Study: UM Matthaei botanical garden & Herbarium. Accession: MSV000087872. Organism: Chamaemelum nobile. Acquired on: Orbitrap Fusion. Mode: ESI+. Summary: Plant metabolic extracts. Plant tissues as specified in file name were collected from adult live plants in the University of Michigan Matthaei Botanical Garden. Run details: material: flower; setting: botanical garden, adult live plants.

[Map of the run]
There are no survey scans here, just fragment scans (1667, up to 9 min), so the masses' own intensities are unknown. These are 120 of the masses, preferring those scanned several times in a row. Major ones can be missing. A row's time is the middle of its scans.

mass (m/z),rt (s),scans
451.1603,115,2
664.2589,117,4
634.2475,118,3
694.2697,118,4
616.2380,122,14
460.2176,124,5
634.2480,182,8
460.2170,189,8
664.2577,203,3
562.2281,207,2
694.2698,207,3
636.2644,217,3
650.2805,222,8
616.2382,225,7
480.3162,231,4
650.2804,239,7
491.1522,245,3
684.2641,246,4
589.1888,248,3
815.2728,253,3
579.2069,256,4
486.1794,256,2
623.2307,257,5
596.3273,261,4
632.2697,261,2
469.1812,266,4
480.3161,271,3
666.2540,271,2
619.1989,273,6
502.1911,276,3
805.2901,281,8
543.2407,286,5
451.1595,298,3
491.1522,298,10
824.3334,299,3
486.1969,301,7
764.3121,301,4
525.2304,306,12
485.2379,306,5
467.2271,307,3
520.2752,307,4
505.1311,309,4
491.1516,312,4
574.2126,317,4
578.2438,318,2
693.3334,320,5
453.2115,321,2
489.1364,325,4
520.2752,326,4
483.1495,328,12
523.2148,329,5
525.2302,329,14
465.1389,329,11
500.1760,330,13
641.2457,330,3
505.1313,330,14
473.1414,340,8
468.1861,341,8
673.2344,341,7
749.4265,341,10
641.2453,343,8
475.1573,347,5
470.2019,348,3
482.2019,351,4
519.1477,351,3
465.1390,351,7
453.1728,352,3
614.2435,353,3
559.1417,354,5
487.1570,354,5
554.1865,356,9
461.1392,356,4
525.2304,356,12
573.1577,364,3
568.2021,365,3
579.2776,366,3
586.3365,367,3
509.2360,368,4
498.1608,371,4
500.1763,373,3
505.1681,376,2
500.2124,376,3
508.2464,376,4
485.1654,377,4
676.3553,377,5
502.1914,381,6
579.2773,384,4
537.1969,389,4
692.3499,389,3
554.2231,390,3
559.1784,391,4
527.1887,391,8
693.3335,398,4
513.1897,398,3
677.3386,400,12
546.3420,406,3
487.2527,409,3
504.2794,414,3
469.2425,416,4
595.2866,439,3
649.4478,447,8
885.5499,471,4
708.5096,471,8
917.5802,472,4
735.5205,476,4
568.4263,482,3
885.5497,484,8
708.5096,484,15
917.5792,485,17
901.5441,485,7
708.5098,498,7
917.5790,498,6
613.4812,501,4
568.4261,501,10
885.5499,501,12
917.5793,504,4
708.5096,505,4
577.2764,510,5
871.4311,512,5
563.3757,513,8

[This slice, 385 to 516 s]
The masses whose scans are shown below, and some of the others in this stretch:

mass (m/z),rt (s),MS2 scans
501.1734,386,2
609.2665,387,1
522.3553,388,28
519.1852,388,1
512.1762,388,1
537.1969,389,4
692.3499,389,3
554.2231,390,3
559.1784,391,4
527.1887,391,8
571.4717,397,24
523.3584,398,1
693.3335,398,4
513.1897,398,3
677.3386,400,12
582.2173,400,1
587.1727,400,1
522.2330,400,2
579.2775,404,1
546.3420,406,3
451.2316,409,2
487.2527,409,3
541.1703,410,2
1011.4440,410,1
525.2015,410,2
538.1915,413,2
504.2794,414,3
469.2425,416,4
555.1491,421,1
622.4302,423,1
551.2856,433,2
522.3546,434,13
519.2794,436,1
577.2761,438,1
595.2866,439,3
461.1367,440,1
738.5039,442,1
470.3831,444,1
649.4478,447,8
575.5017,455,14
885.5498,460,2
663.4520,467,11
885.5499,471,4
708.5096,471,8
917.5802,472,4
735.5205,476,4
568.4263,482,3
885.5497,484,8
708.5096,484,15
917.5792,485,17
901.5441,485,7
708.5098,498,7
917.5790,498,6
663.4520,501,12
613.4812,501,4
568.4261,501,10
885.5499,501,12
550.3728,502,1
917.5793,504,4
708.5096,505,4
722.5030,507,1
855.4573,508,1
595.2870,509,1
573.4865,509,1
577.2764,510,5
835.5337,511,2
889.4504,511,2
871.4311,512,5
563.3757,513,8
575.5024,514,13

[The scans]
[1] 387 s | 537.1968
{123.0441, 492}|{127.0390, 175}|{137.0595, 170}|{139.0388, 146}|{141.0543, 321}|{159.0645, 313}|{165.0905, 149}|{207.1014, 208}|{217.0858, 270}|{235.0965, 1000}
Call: Best ion formula, uncertain: C26H33O12+. Confidence 0.84.
Peaks:
123.0441 C7H7O2+
127.0390 C6H7O3+
137.0595 C8H9O2+
139.0388 C7H7O3+
141.0543 C7H9O3+
159.0645 C7H11O4+
165.0905 C10H13O2+
207.1014 C12H15O3+
217.0858 C13H13O3+
235.0965 C13H15O4+

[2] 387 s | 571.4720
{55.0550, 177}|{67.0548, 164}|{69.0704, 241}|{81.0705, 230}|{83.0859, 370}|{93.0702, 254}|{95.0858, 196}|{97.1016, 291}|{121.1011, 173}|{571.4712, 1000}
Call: Best ion formula, uncertain: C37H63O4+.
Peaks:
55.0550 C4H7+
67.0548 C5H7+
69.0704 C5H9+
81.0705 C6H9+
83.0859 C6H11+
93.0702 C7H9+
95.0858 C7H11+
97.1016 C7H13+
121.1011 C9H13+
571.4712 C37H63O4+ (precursor)

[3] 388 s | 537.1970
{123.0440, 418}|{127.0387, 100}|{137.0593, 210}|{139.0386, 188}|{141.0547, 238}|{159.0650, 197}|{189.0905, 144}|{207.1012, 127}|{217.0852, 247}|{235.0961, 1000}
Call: Best ion formula, uncertain: C26H33O12+. Confidence 0.84.
Peaks:
123.0440 C7H7O2+
127.0387 C6H7O3+
137.0593 C8H9O2+
139.0386 C7H7O3+
141.0547 C7H9O3+
159.0650 C7H11O4+
189.0905 C12H13O2+
207.1012 C12H15O3+
217.0852 C13H13O3+
235.0961 C13H15O4+

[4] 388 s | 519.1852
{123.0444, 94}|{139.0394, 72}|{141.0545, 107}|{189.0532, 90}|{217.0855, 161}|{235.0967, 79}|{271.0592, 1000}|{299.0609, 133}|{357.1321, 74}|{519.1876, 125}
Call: C26H31O11+; most likely C26H30O11 as [M+H]+. No structure assigned. A better scan would help confirm this. Confidence 0.75.
Peaks:
123.0444 C7H7O2+
139.0394 C7H7O3+
141.0545 C7H9O3+
217.0855 C13H13O3+
235.0967 C13H15O4+
271.0592 C15H11O5+
299.0609 C9H15O11+
357.1321 C20H21O6+ (loss of C6H10O5)
519.1876 C26H31O11+ (precursor)
Chance of each structure for C26H30O11 [M+H]+:
CC(C)=CCc1c(OC2OC(CO)C(O)C(O)C2O)cc2c(c1O)C(=O)C(c1ccc(O)cc1O)CO2, p=25%
none of these, p=75%

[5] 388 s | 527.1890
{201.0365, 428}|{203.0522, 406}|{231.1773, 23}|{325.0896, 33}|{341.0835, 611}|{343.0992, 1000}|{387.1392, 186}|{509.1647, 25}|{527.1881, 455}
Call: C26H32NaO10+; most likely C26H32O10 as [M+Na]+. No structure assigned. Confidence 0.80.
Peaks:
201.0365 C6H10NaO6+
203.0522 C6H12NaO6+
341.0835 C13H18NaO9+ (loss of C13H14O)
343.0992 C13H20NaO9+ (loss of C13H12O)
527.1881 C26H32NaO10+ (precursor)

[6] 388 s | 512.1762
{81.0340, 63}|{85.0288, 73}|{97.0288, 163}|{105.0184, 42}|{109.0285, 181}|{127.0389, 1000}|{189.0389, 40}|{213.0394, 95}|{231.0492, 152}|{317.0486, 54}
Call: C23H30NO12+; most likely C23H26O12 as [M+NH4]+. No structure assigned. Confidence 0.97.
Peaks:
81.0340 C5H5O+
85.0288 C4H5O2+
97.0288 C5H5O2+
105.0184 C3H5O4+
109.0285 C6H5O2+
127.0389 C6H7O3+
213.0394 C9H9O6+
231.0492 C9H11O7+

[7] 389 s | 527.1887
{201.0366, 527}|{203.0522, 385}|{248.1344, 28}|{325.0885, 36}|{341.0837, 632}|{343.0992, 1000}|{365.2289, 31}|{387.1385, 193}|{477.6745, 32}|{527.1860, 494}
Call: C26H32NaO10+; most likely C26H32O10 as [M+Na]+. No structure assigned. Confidence 0.80.
Peaks:
201.0366 C6H10NaO6+
203.0522 C6H12NaO6+
341.0837 C13H18NaO9+ (loss of C13H14O)
343.0992 C13H20NaO9+ (loss of C13H12O)
527.1860 C26H32NaO10+ (precursor)

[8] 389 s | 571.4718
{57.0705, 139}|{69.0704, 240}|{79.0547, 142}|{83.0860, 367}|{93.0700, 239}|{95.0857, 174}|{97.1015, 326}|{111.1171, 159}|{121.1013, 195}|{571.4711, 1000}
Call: Best ion formula, uncertain: C37H63O4+.
Peaks:
57.0705 C4H9+
69.0704 C5H9+
79.0547 C6H7+
83.0860 C6H11+
93.0700 C7H9+
95.0857 C7H11+
97.1015 C7H13+
111.1171 C8H15+
121.1013 C9H13+
571.4711 C37H63O4+ (precursor)

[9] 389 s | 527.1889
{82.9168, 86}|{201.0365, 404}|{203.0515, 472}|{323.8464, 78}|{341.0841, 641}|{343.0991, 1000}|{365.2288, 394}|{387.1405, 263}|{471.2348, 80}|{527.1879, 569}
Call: C26H32NaO10+; most likely C26H32O10 as [M+Na]+. No structure assigned. Confidence 0.79.
Peaks:
201.0365 C6H10NaO6+
341.0841 C13H18NaO9+ (loss of C13H14O)
343.0991 C13H20NaO9+ (loss of C13H12O)
387.1405 C19H24NaO7+ (loss of C7H8O3)
527.1879 C26H32NaO10+ (precursor)

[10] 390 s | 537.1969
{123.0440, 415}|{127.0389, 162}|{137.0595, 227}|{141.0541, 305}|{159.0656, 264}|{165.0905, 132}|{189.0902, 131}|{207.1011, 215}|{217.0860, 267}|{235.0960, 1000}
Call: Best ion formula, uncertain: C26H33O12+. Confidence 0.84.
Peaks:
123.0440 C7H7O2+
127.0389 C6H7O3+
137.0595 C8H9O2+
141.0541 C7H9O3+
159.0656 C7H11O4+
165.0905 C10H13O2+
189.0902 C12H13O2+
207.1011 C12H15O3+
217.0860 C13H13O3+
235.0960 C13H15O4+

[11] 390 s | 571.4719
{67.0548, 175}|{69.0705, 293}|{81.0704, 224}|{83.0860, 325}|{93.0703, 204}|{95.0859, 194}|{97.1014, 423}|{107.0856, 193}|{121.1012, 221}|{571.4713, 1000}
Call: Best ion formula, uncertain: C37H63O4+.
Peaks:
67.0548 C5H7+
69.0705 C5H9+
81.0704 C6H9+
83.0860 C6H11+
93.0703 C7H9+
95.0859 C7H11+
97.1014 C7H13+
107.0856 C8H11+
121.1012 C9H13+
571.4713 C37H63O4+ (precursor)

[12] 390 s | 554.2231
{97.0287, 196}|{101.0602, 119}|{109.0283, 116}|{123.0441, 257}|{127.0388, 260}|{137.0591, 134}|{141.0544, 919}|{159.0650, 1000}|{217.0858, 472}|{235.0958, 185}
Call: C26H36NO12+; most likely C26H32O12 as [M+NH4]+. No structure assigned. Confidence 0.98.
Peaks:
97.0287 C5H5O2+
101.0602 C5H9O2+
109.0283 C6H5O2+
123.0441 C7H7O2+
127.0388 C6H7O3+
137.0591 C8H9O2+
141.0544 C7H9O3+
159.0650 C7H11O4+
217.0858 C13H13O3+
235.0958 C13H15O4+

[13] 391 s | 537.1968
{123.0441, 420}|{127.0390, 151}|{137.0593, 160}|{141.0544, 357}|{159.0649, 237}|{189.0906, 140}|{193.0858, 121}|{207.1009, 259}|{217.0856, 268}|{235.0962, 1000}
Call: Appears at about the same time as scan 12, and the two masses fit one molecule, C26H32O12, as [M+NH4]+ there and [M+H]+ here. So this ion is probably C26H33O12+.
Peaks:
123.0441 C7H7O2+
127.0390 C6H7O3+
137.0593 C8H9O2+
141.0544 C7H9O3+
159.0649 C7H11O4+
189.0906 C12H13O2+
193.0858 C11H13O3+
207.1009 C12H15O3+
217.0856 C13H13O3+
235.0962 C13H15O4+

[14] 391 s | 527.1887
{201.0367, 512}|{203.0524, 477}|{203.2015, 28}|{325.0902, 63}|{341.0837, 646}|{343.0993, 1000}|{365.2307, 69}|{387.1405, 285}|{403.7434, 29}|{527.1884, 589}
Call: C26H32NaO10+; most likely C26H32O10 as [M+Na]+. No structure assigned. Confidence 0.80.
Peaks:
201.0367 C6H10NaO6+
203.0524 C6H12NaO6+
325.0902 C13H18NaO8+
341.0837 C13H18NaO9+ (loss of C13H14O)
343.0993 C13H20NaO9+ (loss of C13H12O)
387.1405 C19H24NaO7+ (loss of C7H8O3)
527.1884 C26H32NaO10+ (precursor)

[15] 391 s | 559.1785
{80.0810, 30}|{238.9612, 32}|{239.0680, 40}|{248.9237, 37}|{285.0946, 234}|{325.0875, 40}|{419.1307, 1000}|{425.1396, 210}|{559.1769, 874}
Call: Comes out with scan 12, and the two masses fit one molecule, C26H32O12, as [M+NH4]+ there and [M+Na]+ here. That would make the ion C26H32NaO12+.
Peaks:
239.0680 C13H12NaO3+
285.0946 C11H18NaO7+
419.1307 C19H24NaO9+ (loss of C7H8O3)
559.1769 C26H32NaO12+ (precursor)

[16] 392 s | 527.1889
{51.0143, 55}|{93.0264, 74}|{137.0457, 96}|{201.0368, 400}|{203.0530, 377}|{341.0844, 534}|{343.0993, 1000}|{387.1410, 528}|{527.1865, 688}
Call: C26H32NaO10+; most likely C26H32O10 as [M+Na]+. No structure assigned. Confidence 0.80.
Peaks:
201.0368 C6H10NaO6+
203.0530 C6H12NaO6+
341.0844 C13H18NaO9+ (loss of C13H14O)
343.0993 C13H20NaO9+ (loss of C13H12O)
387.1410 C19H24NaO7+ (loss of C7H8O3)
527.1865 C26H32NaO10+ (precursor)

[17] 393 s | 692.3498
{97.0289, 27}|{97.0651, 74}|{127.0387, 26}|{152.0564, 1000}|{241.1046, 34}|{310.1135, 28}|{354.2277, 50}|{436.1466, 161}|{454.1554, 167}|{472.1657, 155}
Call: Small ions: 97.0651 C6H9O+.

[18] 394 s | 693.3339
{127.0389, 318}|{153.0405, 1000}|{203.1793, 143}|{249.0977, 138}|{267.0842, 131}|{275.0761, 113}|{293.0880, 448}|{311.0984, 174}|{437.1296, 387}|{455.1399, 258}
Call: Best ion formula, uncertain: C32H53O16+. Confidence 0.56.
Peaks:
127.0389 C6H7O3+
153.0405 C4H9O6+
203.1793 C15H23+
249.0977 C10H17O7+
275.0761 C11H15O8+
293.0880 C11H17O9+
311.0984 C11H19O10+
437.1296 C17H25O13+
455.1399 C17H27O14+

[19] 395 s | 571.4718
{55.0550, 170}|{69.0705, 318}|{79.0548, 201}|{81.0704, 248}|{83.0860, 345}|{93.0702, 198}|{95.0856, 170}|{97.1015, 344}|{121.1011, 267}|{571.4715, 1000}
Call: Best ion formula, uncertain: C37H63O4+.
Peaks:
55.0550 C4H7+
69.0705 C5H9+
79.0548 C6H7+
81.0704 C6H9+
83.0860 C6H11+
93.0702 C7H9+
95.0856 C7H11+
97.1015 C7H13+
121.1011 C9H13+
571.4715 C37H63O4+ (precursor)

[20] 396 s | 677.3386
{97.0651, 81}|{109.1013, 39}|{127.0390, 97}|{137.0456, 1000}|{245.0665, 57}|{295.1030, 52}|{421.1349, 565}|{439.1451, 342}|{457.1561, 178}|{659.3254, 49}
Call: Ranked ion formulas (unconfirmed): C33H49N4O11+, score 0.16. Small ions: 97.0651 C6H9O+.

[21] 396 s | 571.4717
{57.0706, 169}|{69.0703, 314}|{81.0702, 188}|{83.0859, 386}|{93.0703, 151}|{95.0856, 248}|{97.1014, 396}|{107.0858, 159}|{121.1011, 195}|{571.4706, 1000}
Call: Best ion formula, uncertain: C37H63O4+.
Peaks:
57.0706 C4H9+
69.0703 C5H9+
81.0702 C6H9+
83.0859 C6H11+
93.0703 C7H9+
95.0856 C7H11+
97.1014 C7H13+
107.0858 C8H11+
121.1011 C9H13+
571.4706 C37H63O4+ (precursor)

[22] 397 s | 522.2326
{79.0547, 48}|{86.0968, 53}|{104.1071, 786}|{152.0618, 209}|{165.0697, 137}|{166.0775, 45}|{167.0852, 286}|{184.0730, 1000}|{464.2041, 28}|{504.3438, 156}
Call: Ranked ion formulas (unconfirmed): C26H36NO10+, score 0.65. If C26H36NO10+: assigned product ions: 167.0852 C13H11+, 165.0697 C13H9+, 79.0547 C6H7+.

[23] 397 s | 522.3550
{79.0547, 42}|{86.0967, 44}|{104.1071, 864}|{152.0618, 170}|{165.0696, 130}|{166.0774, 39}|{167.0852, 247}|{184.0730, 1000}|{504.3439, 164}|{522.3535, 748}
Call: Fragments are those of a lysophosphatidylcholine. Mass fits LPC 18:1, C26H52NO7P, as [M+H]+.
Peaks:
79.0547 C6H7+
86.0967 C5H12N+
104.1071 C5H14NO+
165.0696 C13H9+
167.0852 C13H11+
184.0730 C5H15NO4P+
504.3439 C26H51NO6P+ (loss of H2O)
522.3535 C26H53NO7P+ (precursor)

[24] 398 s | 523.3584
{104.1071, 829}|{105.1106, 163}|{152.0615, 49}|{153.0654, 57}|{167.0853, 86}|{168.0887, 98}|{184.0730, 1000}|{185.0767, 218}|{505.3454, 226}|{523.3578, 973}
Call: Composition C26H53NO7P+; not identified further. What was isolated is the M+1 isotope of that ion. Confidence 0.98.

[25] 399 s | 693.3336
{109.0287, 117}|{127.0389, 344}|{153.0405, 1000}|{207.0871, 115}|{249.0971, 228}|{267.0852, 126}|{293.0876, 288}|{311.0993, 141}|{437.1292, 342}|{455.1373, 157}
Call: Best ion formula, uncertain: C32H53O16+. Confidence 0.56.
Peaks:
109.0287 C6H5O2+
127.0389 C6H7O3+
153.0405 C4H9O6+
207.0871 C8H15O6+
249.0971 C10H17O7+
267.0852 C13H15O6+
293.0876 C11H17O9+
437.1292 C17H25O13+

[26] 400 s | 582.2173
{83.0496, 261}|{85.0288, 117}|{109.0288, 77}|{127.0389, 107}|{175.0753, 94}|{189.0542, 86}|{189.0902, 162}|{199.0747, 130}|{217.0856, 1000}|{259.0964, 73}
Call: Best ion formula, uncertain: C27H36NO13+. Confidence 0.83.
Peaks:
83.0496 C5H7O+
85.0288 C4H5O2+
109.0288 C6H5O2+
127.0389 C6H7O3+
175.0753 C11H11O2+
189.0542 C11H9O3+
189.0902 C12H13O2+
199.0747 C13H11O2+
217.0856 C13H13O3+
259.0964 C15H15O4+

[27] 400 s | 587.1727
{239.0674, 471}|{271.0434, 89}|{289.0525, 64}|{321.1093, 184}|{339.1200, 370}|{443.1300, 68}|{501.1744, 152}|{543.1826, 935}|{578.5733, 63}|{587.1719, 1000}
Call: C27H32NaO13+; most likely C27H32O13 as [M+Na]+. No structure assigned. Confidence 0.90.
Peaks:
239.0674 C13H12NaO3+
271.0434 C9H12NaO8+
289.0525 C9H14NaO9+
321.1093 C18H18NaO4+
339.1200 C18H20NaO5+
443.1300 C21H24NaO9+ (loss of C6H8O4)
501.1744 C24H30NaO10+ (loss of C3H2O3)
543.1826 C26H32NaO11+ (loss of CO2)
587.1719 C27H32NaO13+ (precursor)

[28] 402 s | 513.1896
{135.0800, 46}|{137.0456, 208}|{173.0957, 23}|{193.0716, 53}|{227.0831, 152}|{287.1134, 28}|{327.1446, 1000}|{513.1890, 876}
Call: C26H30ClN4O5+; most likely C26H29ClN4O5 as [M+H]+. No structure assigned. Confidence 0.87.
Peaks:
135.0800 C9H11O+
137.0456 C5H5N4O+
193.0716 C8H9N4O2+
227.0831 C12H16ClO2+
513.1890 C26H30ClN4O5+ (precursor)
Chance of each structure for C26H29ClN4O5 [M+H]+:
CC(C)(c1ccc(OCC(O)CCl)cc1)c1ccc(OCC(O)Cn2cnc3c(=O)[nH]cnc32)cc1 (in silico), p=19%
none of these, p=81%

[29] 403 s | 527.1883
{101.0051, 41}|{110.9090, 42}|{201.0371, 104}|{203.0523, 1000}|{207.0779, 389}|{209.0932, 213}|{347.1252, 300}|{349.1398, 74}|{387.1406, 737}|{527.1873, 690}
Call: C26H32NaO10+; most likely C26H32O10 as [M+Na]+. No structure assigned. Confidence 0.93.
Peaks:
201.0371 C6H10NaO6+
203.0523 C6H12NaO6+
207.0779 C13H12NaO+
209.0932 C13H14NaO+
347.1252 C20H20NaO4+ (loss of C6H12O6)
349.1398 C20H22NaO4+ (loss of C6H10O6)
387.1406 C19H24NaO7+ (loss of C7H8O3)
527.1873 C26H32NaO10+ (precursor)

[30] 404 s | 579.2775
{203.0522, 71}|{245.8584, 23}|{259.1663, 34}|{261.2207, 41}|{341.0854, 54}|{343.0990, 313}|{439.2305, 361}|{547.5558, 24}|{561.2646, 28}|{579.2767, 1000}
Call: Ranked ion formulas (unconfirmed): C28H44NaO11+, score 0.57. If right, neutral C28H44O11, [M+Na]+. If C28H44NaO11+: assigned ions: 561.2646 C28H42NaO10+, 439.2305 C21H36NaO8+, 343.0990 C13H20NaO9+, 261.2207 C18H29O+, 259.1663 C15H24NaO2+, 203.0522 C6H12NaO6+.

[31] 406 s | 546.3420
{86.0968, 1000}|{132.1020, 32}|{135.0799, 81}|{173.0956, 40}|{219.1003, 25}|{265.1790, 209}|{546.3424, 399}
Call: Best ion formula, uncertain: C31H48NO7+. Confidence 0.68.
Peaks:
86.0968 C5H12N+
135.0799 C9H11O+
173.0956 C12H13O+
265.1790 C16H25O3+
546.3424 C31H48NO7+ (precursor)

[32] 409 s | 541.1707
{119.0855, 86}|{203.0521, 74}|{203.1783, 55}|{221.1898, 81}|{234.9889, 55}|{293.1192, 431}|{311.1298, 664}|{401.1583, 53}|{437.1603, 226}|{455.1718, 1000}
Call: Neutral losses: C3H2O3 to 455.1718. Small ions: 119.0855 C9H11+.

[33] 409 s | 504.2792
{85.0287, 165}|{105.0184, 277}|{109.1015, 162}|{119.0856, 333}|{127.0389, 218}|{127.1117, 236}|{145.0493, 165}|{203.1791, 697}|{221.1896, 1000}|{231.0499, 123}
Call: C24H42NO10+; most likely C24H38O10 as [M+NH4]+. No structure assigned. Confidence 0.97.
Peaks:
85.0287 C4H5O2+
105.0184 C3H5O4+
109.1015 C8H13+
119.0856 C9H11+
127.0389 C6H7O3+
127.1117 C8H15O+
145.0493 C6H9O4+
203.1791 C15H23+
221.1896 C15H25O+
231.0499 C9H11O7+

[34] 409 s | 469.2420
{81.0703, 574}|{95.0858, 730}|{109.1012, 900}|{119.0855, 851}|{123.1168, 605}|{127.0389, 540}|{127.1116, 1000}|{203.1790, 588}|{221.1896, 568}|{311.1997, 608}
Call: Best ion formula, uncertain: C24H37O9+. Confidence 0.72.
Peaks:
81.0703 C6H9+
95.0858 C7H11+
109.1012 C8H13+
119.0855 C9H11+
123.1168 C9H15+
127.0389 C6H7O3+
127.1116 C8H15O+
203.1790 C15H23+
221.1896 C15H25O+
311.1997 C21H27O2+

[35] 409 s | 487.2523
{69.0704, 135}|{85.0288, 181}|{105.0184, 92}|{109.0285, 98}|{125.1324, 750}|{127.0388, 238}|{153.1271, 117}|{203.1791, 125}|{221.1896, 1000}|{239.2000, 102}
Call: Best ion formula, uncertain: C24H39O10+. Confidence 0.82.
Peaks:
69.0704 C5H9+
85.0288 C4H5O2+
105.0184 C3H5O4+
109.0285 C6H5O2+
125.1324 C9H17+
127.0388 C6H7O3+
153.1271 C10H17O+
203.1791 C15H23+
221.1896 C15H25O+
239.2000 C15H27O2+

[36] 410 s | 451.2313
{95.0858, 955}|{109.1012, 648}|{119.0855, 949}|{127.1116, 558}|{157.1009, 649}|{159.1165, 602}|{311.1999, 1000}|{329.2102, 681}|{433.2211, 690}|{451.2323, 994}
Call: Best ion formula, uncertain: C24H35O8+. Confidence 0.82.
Peaks:
95.0858 C7H11+
109.1012 C8H13+
119.0855 C9H11+
127.1116 C8H15O+
157.1009 C12H13+
159.1165 C12H15+
311.1999 C21H27O2+ (loss of C3H8O6)
329.2102 C21H29O3+ (loss of C3H6O5)
433.2211 C24H33O7+ (loss of H2O)
451.2323 C24H35O8+ (precursor)

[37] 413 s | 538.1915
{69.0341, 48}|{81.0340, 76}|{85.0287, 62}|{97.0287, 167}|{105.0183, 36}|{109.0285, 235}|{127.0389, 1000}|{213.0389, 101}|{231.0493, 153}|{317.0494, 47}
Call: C25H32NO12+; most likely C25H28O12 as [M+NH4]+. No structure assigned. Confidence 0.95.
Peaks:
69.0341 C4H5O+
81.0340 C5H5O+
85.0287 C4H5O2+
97.0287 C5H5O2+
109.0285 C6H5O2+
127.0389 C6H7O3+
213.0389 C9H9O6+
231.0493 C9H11O7+
317.0494 C12H13O10+

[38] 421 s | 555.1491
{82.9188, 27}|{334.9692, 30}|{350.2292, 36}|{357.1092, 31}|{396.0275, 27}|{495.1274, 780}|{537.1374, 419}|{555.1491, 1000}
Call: Neutral losses: H2O to 537.1374, C2H4O2 to 495.1274.

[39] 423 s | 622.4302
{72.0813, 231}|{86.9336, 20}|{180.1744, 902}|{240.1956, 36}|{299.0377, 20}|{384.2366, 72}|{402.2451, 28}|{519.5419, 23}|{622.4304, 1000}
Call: Ranked ion formulas (unconfirmed): C35H60NO8+, score 0.58. If C35H60NO8+: assigned ions: 384.2366 C20H34NO6+, 240.1956 C14H26NO2+, 180.1744 C12H22N+, 72.0813 C4H10N+.

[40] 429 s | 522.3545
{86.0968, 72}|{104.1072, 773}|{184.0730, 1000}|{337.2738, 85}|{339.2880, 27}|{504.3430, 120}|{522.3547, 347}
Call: lysophosphatidylcholine; LPC 18:1; C26H52NO7P; [M+H]+.
Peaks:
86.0968 C5H12N+
104.1072 C5H14NO+
184.0730 C5H15NO4P+
337.2738 C21H37O3+
504.3430 C26H51NO6P+ (loss of H2O)
522.3547 C26H53NO7P+ (precursor)

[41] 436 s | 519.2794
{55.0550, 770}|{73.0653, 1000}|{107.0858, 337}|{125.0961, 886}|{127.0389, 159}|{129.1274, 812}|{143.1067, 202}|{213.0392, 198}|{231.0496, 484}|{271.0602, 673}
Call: Best ion formula, uncertain: C25H43O11+. This ion alone may not settle the call. Confidence 0.70.
Peaks:
55.0550 C4H7+
73.0653 C4H9O+
107.0858 C8H11+
125.0961 C8H13O+
127.0389 C6H7O3+
129.1274 C8H17O+
143.1067 C8H15O2+
213.0392 C9H9O6+
231.0496 C9H11O7+
271.0602 C15H11O5+

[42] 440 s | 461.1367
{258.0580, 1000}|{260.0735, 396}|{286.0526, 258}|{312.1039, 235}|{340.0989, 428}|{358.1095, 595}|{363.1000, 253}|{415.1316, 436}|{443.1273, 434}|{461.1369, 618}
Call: Ranked ion formulas (unconfirmed): C22H25N2O7S+, score 0.40. Neutral losses: H2O to 443.1273, CH2O2 to 415.1316, C8H13NO5 to 258.0580.

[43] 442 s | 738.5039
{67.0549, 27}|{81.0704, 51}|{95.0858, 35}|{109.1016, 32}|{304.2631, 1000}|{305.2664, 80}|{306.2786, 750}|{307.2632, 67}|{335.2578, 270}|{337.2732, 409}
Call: C41H73NO8P+; most likely C41H72NO8P as [M+H]+. No structure assigned. Confidence 0.98. Class: Glycerophospholipids.
Peaks:
81.0704 C6H9+
304.2631 C20H34NO+
306.2786 C20H36NO+
307.2632 C20H35O2+
335.2578 C21H35O3+
337.2732 C21H37O3+

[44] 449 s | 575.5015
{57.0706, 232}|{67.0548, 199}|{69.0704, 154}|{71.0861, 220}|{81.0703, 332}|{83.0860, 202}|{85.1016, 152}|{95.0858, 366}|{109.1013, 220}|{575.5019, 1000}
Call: C37H67O4+; most likely C37H68O5 as [M+H-H2O]+. No structure assigned. Confidence 0.95.
Peaks:
57.0706 C4H9+
67.0548 C5H7+
69.0704 C5H9+
71.0861 C5H11+
81.0703 C6H9+
83.0860 C6H11+
85.1016 C6H13+
95.0858 C7H11+
109.1013 C8H13+
575.5019 C37H67O4+ (precursor)

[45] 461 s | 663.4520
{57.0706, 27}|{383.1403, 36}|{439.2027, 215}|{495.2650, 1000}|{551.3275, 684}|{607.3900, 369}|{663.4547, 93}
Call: C42H63O4P, seen as [M+H]+. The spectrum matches Tris(2,4-di-tert-butylphenyl)phosphate, O(c1ccc(C(C)(C)C)cc1C(C)(C)C)P(=O)(Oc1ccc(C(C)(C)C)cc1C(C)(C)C)Oc1ccc(C(C)(C)C)cc1C(C)(C)C (MSI level 2).
Peaks:
383.1403 C22H24O4P+
439.2027 C26H32O4P+
495.2650 C30H40O4P+ (loss of C12H24)
551.3275 C34H48O4P+ (loss of C8H16)
607.3900 C38H56O4P+ (loss of C4H8)
663.4547 C42H64O4P+ (precursor)

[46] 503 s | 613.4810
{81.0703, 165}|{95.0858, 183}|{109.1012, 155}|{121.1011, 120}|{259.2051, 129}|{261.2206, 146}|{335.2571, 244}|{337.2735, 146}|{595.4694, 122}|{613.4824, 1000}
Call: Composition C39H65O5+; not identified further. Confidence 1.00.
Peaks:
81.0703 C6H9+
95.0858 C7H11+
109.1012 C8H13+
121.1011 C9H13+
259.2051 C18H27O+
261.2206 C18H29O+
335.2571 C21H35O3+
337.2735 C21H37O3+
613.4824 C39H65O5+ (precursor)

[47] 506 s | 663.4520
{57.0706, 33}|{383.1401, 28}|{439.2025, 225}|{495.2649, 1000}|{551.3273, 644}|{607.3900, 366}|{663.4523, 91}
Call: [M+H]+, C42H63O4P, c1(OP(=O)(Oc2ccc(C(C)(C)C)cc2C(C)(C)C)Oc2ccc(C(C)(C)C)cc2C(C)(C)C)ccc(C(C)(C)C)cc1C(C)(C)C, Tris(2,4-di-tert-butylphenyl)phosphate [level 2].
Peaks:
383.1401 C22H24O4P+
439.2025 C26H32O4P+
495.2649 C30H40O4P+ (loss of C12H24)
551.3273 C34H48O4P+ (loss of C8H16)
607.3900 C38H56O4P+ (loss of C4H8)
663.4523 C42H64O4P+ (precursor)

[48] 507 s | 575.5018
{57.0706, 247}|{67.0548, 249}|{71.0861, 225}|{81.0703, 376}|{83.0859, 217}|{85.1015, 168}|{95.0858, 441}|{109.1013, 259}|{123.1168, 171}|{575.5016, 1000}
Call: Composition C37H67O4+; not identified further. Confidence 1.00.
Peaks:
57.0706 C4H9+
67.0548 C5H7+
71.0861 C5H11+
81.0703 C6H9+
83.0859 C6H11+
85.1015 C6H13+
95.0858 C7H11+
109.1013 C8H13+
123.1168 C9H15+
575.5016 C37H67O4+ (precursor)

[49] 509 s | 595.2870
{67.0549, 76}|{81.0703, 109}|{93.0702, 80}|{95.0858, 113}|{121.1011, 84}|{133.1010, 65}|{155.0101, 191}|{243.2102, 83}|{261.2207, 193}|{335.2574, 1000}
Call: Likely the lipid LPI 18:3 (C27H47O12P, [M+H]+). Confidence 0.86.
Peaks:
67.0549 C5H7+
81.0703 C6H9+
93.0702 C7H9+
95.0858 C7H11+
121.1011 C9H13+
133.1010 C10H13+
155.0101 C3H8O5P+
243.2102 C18H27+
261.2207 C18H29O+
335.2574 C21H35O3+

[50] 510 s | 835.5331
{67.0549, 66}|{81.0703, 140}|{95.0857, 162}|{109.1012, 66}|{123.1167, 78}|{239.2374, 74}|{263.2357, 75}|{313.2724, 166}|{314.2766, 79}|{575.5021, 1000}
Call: C43H80O13P+; most likely C43H79O13P as [M+H]+. No structure assigned. Confidence 0.94.
Peaks:
67.0549 C5H7+
81.0703 C6H9+
95.0857 C7H11+
109.1012 C8H13+
123.1167 C9H15+
239.2374 C16H31O+
313.2724 C19H37O3+
575.5021 C37H67O4+

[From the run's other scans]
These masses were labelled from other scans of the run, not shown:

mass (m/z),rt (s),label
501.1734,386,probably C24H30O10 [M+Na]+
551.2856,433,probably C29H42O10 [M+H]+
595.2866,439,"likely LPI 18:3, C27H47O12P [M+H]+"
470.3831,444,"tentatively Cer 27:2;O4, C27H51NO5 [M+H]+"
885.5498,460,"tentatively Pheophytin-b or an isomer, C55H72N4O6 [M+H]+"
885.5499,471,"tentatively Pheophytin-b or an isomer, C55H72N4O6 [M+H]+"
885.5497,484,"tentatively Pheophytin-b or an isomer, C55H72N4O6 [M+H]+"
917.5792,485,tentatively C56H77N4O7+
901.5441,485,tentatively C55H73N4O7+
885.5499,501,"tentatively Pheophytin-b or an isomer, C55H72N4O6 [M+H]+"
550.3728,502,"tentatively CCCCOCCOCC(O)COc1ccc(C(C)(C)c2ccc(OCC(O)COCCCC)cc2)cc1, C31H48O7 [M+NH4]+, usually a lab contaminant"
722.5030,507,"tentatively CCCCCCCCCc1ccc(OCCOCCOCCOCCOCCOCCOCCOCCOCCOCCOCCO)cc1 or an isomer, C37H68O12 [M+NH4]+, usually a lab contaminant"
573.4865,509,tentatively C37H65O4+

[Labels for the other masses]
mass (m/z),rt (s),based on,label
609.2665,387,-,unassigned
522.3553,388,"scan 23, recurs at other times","LPC 18:1, C26H52NO7P [M+H]+ (perhaps background, or a peak's tail)"
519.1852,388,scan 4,probably C26H30O11 [M+H]+
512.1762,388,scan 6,probably C23H26O12 [M+NH4]+
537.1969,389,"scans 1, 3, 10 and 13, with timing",probably [M+H]+ of the molecule that gives 554.2231 (C26H32O12)
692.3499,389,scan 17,unassigned
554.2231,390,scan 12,probably C26H32O12 [M+NH4]+
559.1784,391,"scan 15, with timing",probably [M+Na]+ of the molecule that gives 554.2231 (C26H32O12)
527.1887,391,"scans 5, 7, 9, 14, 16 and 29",probably C26H32O10 [M+Na]+
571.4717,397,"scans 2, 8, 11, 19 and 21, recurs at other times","tentatively C37H63O4+ (perhaps background, or a peak's tail)"
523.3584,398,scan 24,perhaps an isotope peak of C26H53NO7P+
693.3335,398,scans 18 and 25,tentatively C32H53O16+
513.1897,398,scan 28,probably C26H29ClN4O5 [M+H]+
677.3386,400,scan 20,unassigned
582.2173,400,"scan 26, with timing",probably [M+NH4]+ of the molecule that gives 587.1727 (C27H32O13)
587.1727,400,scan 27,probably C27H32O13 [M+Na]+
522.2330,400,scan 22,unassigned
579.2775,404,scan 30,unassigned
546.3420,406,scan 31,tentatively C31H48NO7+
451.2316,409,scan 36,tentatively C24H35O8+
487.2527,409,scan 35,tentatively C24H39O10+
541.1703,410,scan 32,unassigned
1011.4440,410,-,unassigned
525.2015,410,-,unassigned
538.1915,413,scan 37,probably C25H28O12 [M+NH4]+
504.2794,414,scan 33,probably C24H38O10 [M+NH4]+
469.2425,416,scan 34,tentatively C24H37O9+
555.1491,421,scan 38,unassigned
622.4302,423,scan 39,unassigned
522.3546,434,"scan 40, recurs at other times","LPC 18:1, C26H52NO7P [M+H]+ (perhaps background, or a peak's tail)"
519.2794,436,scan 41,tentatively C25H43O11+
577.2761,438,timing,probably [M+H-H2O]+ of the molecule that gives 595.2866 (likely LPI 18:3)
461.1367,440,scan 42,unassigned
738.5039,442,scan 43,probably C41H72NO8P [M+H]+
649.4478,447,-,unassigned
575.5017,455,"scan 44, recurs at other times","probably C37H68O5 [M+H-H2O]+ (perhaps background, or a peak's tail)"
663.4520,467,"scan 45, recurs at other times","putatively Tris(2,4-di-tert-butylphenyl)phosphate, C42H63O4P [M+H]+, usually a lab contaminant (perhaps background, or a peak's tail)"
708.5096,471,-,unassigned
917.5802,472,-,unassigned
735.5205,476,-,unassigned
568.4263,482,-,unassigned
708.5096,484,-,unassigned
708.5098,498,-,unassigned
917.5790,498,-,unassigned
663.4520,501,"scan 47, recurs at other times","putatively Tris(2,4-di-tert-butylphenyl)phosphate, C42H63O4P [M+H]+, usually a lab contaminant (perhaps background, or a peak's tail)"
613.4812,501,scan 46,C39H65O5+
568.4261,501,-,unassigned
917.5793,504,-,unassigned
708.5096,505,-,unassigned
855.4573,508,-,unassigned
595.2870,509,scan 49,"likely LPI 18:3, C27H47O12P [M+H]+"
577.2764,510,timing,probably [M+H-H2O]+ of the molecule that gives 595.2870 (likely LPI 18:3)
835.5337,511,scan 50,probably C43H79O13P [M+H]+
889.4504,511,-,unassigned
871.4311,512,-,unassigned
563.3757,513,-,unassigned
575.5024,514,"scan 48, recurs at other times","C37H67O4+ (perhaps background, or a peak's tail)"

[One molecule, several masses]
- At 390 s, 3 masses probably come from one molecule, C26H32O12: 554.2231 [M+NH4]+, 537.1969 [M+H]+ and 559.1784 [M+Na]+.
- At 400 s, 2 masses probably come from one molecule, C27H32O13: 587.1727 [M+Na]+ and 582.2173 [M+NH4]+.
- At 439 s, 2 masses probably come from one molecule, likely LPI 18:3 (C27H47O12P): 595.2866 [M+H]+ and 577.2761 [M+H-H2O]+.
- At 509 s, 2 masses probably come from one molecule, likely LPI 18:3 (C27H47O12P): 595.2870 [M+H]+ and 577.2764 [M+H-H2O]+.